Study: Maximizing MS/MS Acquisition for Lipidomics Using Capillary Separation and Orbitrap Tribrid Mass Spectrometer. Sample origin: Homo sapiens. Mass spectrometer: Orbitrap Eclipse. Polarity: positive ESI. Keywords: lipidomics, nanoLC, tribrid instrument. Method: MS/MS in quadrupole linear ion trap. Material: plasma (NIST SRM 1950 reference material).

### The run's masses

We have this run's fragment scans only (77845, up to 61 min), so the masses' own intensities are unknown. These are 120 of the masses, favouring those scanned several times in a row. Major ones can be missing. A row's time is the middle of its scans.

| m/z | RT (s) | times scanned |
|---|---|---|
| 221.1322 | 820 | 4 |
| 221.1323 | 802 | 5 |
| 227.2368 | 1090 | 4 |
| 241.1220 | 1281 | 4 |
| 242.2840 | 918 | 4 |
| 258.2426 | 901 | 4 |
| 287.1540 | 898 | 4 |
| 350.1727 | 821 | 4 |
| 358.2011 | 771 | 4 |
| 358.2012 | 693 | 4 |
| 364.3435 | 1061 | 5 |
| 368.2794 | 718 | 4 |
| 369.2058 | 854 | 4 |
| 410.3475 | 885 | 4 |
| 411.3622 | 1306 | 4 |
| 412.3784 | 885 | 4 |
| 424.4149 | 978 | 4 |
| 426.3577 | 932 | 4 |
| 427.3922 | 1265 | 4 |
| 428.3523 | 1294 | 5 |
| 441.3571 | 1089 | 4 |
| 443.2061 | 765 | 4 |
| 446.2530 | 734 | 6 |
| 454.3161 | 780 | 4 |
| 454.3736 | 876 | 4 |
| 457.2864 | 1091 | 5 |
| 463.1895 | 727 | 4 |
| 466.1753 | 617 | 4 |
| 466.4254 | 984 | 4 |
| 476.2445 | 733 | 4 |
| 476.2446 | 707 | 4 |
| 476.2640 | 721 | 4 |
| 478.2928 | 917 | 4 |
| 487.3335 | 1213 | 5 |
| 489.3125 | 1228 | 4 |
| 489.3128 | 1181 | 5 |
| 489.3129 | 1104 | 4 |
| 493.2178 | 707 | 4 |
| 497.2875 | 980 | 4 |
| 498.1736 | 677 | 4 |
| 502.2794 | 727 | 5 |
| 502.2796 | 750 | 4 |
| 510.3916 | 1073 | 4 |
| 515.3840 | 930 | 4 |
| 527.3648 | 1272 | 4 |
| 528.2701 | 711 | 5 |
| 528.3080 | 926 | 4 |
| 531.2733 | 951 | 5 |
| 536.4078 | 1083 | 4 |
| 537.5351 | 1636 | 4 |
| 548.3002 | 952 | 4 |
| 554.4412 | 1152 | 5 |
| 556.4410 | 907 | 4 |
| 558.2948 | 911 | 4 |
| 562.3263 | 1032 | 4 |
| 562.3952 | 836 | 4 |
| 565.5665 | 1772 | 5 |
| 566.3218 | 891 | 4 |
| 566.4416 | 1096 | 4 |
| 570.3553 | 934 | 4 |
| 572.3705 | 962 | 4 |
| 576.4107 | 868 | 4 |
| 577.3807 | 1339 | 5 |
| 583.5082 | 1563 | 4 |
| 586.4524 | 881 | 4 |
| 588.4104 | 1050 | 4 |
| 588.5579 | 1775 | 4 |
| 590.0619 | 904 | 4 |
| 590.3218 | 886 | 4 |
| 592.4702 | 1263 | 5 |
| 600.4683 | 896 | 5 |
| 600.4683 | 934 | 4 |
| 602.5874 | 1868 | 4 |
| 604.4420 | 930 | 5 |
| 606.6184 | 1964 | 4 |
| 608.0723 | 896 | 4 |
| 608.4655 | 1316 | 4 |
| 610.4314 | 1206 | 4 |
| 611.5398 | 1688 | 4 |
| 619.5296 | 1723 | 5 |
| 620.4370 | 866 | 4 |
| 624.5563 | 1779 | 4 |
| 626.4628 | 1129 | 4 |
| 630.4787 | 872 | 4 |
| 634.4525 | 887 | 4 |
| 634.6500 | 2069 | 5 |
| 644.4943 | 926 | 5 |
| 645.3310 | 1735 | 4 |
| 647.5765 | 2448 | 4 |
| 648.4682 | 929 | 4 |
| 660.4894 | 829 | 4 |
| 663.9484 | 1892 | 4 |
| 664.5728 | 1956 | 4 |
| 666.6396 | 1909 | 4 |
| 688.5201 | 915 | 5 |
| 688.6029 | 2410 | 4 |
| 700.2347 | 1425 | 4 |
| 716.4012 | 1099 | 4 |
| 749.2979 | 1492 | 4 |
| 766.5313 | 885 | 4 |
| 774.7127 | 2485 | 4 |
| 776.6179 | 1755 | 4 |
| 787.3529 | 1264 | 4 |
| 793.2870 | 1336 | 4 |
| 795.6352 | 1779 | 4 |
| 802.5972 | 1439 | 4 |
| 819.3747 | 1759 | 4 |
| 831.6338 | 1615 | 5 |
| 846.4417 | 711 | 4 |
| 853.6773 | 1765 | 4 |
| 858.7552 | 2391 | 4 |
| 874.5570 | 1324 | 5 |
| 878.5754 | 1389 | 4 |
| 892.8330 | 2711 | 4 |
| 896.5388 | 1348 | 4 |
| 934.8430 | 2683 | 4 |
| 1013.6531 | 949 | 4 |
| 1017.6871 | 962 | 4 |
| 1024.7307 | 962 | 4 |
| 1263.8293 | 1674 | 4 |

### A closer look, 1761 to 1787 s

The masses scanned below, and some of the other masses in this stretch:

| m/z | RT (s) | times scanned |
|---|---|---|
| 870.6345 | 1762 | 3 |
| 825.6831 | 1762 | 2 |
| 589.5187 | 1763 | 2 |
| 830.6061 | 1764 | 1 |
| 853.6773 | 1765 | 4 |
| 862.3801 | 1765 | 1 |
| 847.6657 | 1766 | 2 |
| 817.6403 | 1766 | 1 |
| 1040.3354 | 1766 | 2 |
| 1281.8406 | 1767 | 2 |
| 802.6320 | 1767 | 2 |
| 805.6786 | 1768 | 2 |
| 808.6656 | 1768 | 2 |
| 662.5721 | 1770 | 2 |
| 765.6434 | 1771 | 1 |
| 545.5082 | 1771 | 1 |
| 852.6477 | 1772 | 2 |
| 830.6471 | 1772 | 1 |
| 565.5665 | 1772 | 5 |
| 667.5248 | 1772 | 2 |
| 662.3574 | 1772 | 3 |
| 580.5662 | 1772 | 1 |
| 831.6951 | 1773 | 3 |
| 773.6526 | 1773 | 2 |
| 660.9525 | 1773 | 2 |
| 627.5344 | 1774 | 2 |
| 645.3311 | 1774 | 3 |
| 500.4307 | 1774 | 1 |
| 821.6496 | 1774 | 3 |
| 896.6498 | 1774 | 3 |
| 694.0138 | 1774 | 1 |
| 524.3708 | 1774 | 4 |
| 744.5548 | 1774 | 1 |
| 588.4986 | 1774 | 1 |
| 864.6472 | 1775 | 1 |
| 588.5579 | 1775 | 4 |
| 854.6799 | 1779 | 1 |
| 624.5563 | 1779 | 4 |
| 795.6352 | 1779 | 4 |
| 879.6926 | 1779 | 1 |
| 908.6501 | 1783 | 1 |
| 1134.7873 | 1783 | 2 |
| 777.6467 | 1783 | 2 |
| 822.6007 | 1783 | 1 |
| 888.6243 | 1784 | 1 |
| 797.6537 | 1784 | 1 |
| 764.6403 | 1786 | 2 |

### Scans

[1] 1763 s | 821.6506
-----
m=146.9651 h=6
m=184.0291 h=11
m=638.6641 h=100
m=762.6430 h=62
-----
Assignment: The ion is C46H91N2NaO6P+. A better scan would help confirm this.

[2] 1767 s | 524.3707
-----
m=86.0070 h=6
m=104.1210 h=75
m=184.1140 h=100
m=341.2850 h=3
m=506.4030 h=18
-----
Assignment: Ion formula probably C26H55NO7P+. A better scan would help confirm this. Some main peaks are unassigned, so the spectrum may be mixed.

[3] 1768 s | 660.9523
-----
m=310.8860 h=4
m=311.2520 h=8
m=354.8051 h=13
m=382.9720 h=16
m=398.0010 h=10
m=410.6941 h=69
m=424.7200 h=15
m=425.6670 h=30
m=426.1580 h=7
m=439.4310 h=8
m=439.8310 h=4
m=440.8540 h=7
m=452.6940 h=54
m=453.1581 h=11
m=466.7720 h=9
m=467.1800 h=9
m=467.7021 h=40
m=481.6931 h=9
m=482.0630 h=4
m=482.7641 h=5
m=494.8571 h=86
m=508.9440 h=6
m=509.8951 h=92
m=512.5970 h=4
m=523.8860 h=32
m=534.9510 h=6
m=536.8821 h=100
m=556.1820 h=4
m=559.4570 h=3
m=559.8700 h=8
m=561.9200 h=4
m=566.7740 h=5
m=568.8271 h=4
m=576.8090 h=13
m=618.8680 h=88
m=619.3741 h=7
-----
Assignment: Likely inorganic or metal-containing ion. Estimated probability 0.65.

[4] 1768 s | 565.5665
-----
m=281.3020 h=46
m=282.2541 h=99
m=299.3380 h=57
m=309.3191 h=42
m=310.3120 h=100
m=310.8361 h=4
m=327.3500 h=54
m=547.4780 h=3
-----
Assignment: The ion is C36H73N2O2+. A better scan would help confirm this.

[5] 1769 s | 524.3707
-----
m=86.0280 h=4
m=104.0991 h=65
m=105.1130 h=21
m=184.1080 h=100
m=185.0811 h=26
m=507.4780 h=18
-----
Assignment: Ion formula probably C26H55NO7P+. Estimated probability 0.85.
Peak assignments:
185.0811 C9H13O4+

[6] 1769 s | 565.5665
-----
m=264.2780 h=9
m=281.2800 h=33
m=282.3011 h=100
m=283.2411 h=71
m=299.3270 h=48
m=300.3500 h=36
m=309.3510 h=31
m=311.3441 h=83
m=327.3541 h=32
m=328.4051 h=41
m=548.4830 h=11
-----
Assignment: The ion is C36H73N2O2+. A better scan would help confirm this.

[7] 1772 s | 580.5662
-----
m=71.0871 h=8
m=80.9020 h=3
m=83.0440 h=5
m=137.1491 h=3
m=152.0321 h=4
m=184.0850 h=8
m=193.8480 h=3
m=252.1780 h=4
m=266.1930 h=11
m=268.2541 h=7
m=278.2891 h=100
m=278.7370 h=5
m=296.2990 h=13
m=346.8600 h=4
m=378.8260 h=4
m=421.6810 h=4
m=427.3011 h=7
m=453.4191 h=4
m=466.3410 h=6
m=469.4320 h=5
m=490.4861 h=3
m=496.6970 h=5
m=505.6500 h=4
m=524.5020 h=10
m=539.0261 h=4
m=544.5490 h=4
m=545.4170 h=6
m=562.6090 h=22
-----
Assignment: Ion formula probably C37H74NO3+. Some main peaks are unassigned, so the spectrum may be mixed.

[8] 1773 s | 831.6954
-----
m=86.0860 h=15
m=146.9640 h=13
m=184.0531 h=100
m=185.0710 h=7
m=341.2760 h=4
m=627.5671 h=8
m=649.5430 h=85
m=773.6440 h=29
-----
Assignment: Ion formula probably C47H96N2O7P+. This ion alone may not settle the call.

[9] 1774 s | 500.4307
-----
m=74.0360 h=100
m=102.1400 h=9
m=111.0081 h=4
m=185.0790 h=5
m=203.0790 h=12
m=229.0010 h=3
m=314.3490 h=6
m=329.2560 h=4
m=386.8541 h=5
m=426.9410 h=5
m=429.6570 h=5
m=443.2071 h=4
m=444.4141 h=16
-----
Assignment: Formula candidates: C29H58NO5+ 0.24.

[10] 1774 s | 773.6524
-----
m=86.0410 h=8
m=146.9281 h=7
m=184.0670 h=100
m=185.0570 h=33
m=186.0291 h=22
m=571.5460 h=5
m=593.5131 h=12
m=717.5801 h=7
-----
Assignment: The ion is C44H90N2O6P+. Some main peaks are unassigned, so the spectrum may be mixed.

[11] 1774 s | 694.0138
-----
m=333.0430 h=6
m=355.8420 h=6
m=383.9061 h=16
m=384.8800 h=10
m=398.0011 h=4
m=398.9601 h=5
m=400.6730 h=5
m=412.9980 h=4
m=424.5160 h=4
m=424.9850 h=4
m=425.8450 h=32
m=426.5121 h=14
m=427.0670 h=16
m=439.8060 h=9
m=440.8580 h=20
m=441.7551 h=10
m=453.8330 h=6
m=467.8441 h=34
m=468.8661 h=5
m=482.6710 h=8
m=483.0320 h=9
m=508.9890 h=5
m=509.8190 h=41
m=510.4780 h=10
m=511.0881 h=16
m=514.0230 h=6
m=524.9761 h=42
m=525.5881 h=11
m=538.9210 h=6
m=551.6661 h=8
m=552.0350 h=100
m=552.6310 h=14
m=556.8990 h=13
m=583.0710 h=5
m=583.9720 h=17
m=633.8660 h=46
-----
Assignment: Likely inorganic or metal-containing ion. Estimated probability 0.65.

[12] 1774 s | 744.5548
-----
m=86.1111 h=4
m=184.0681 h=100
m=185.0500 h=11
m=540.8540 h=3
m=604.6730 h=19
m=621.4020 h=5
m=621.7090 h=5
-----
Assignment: The ion is C41H79NO8P+. Some main peaks are unassigned, so the spectrum may be mixed.

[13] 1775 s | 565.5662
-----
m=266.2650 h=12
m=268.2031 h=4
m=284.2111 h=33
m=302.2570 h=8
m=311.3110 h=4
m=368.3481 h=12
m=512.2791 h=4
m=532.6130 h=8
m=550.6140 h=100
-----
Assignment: The ion is C36H73N2O2+. A better scan would help confirm this. Some main peaks are unassigned, so the spectrum may be mixed.

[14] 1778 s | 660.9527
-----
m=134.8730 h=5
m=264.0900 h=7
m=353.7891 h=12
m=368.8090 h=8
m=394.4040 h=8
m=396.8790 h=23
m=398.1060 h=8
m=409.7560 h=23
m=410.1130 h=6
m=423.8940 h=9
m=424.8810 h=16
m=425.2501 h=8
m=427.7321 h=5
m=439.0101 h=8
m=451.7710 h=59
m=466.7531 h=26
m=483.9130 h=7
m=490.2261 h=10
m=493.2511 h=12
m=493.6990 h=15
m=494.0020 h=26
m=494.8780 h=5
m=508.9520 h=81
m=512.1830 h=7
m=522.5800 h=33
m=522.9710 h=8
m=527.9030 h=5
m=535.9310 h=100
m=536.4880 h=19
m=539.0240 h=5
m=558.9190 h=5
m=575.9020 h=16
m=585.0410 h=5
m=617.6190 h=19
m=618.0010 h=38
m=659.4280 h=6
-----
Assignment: Likely inorganic or metal-containing ion. Estimated probability 0.65.

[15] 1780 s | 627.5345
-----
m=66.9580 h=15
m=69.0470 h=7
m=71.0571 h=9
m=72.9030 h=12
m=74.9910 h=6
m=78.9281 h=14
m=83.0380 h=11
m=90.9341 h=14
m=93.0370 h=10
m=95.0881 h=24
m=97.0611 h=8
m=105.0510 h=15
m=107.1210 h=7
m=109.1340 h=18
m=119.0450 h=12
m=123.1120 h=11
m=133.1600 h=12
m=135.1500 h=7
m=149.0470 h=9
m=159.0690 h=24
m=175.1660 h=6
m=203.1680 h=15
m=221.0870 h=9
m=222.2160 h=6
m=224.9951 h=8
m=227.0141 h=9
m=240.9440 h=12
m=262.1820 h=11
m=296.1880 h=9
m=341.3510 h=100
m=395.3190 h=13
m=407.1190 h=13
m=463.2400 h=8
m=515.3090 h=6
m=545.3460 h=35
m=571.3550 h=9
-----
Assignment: Ion formula probably C41H71O4+. Some main peaks are unassigned, so the spectrum may be mixed.

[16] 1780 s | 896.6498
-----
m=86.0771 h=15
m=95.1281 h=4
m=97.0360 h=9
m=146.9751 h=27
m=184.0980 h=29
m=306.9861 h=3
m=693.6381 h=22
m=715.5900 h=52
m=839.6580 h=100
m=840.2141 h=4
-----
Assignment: Ion formula probably C52H92NNaO7P+. A better scan would help confirm this.

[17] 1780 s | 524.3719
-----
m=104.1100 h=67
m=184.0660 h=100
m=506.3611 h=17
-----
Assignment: The ion is C26H55NO7P+. A better scan would help confirm this.

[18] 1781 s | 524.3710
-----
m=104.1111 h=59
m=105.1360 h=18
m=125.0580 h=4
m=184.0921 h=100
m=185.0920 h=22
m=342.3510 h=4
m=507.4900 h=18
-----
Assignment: Ion formula probably C26H55NO7P+. Some main peaks are unassigned, so the spectrum may be mixed.

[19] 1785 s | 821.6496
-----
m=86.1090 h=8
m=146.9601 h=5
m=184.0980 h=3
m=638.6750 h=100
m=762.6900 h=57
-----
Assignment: The ion is C46H91N2NaO6P+. A better scan would help confirm this.

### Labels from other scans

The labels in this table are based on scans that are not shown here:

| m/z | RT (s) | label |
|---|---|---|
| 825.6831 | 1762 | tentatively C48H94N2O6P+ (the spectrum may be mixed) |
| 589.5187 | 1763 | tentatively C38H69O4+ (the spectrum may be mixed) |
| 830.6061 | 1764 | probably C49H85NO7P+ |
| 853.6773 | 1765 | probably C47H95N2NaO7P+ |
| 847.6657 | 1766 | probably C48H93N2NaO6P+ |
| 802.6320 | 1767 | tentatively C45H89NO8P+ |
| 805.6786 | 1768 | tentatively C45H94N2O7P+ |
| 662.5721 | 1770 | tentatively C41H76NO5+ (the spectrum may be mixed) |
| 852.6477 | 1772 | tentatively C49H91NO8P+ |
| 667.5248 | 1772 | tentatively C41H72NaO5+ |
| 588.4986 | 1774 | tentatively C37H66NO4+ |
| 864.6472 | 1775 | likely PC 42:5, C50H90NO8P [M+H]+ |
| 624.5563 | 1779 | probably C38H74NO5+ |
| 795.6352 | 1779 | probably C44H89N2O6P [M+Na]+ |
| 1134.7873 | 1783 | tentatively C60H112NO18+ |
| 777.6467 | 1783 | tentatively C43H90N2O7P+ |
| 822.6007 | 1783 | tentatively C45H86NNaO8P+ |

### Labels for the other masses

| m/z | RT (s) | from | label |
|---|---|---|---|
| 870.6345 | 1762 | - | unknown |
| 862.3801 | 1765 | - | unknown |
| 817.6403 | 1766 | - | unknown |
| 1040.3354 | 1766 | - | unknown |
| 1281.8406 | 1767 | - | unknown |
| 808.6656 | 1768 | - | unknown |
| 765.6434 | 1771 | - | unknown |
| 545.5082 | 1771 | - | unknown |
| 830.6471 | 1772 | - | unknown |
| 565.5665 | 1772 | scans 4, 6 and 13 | probably C36H73N2O2+ |
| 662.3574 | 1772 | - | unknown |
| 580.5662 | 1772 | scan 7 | tentatively C37H74NO3+ (the spectrum may be mixed) |
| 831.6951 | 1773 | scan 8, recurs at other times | tentatively C47H96N2O7P+ (perhaps background, or a peak's tail) |
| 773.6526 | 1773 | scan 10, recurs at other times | probably C44H90N2O6P+ (the spectrum may be mixed) (perhaps background, or a peak's tail) |
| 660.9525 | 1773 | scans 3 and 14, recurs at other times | probably an inorganic or metal-containing ion (perhaps background, or a peak's tail) |
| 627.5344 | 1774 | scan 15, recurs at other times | tentatively C41H71O4+ (the spectrum may be mixed) (perhaps background, or a peak's tail) |
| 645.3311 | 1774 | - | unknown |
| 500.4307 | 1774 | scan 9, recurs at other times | unknown (perhaps background, or a peak's tail) |
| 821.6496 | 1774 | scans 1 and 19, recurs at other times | probably C46H91N2NaO6P+ (perhaps background, or a peak's tail) |
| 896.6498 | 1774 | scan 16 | tentatively C52H92NNaO7P+ |
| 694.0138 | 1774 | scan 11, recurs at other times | probably an inorganic or metal-containing ion (perhaps background, or a peak's tail) |
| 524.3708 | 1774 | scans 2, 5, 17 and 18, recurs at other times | tentatively C26H55NO7P+ (the spectrum may be mixed) (perhaps background, or a peak's tail) |
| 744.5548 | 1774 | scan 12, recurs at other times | probably C41H79NO8P+ (the spectrum may be mixed) (perhaps background, or a peak's tail) |
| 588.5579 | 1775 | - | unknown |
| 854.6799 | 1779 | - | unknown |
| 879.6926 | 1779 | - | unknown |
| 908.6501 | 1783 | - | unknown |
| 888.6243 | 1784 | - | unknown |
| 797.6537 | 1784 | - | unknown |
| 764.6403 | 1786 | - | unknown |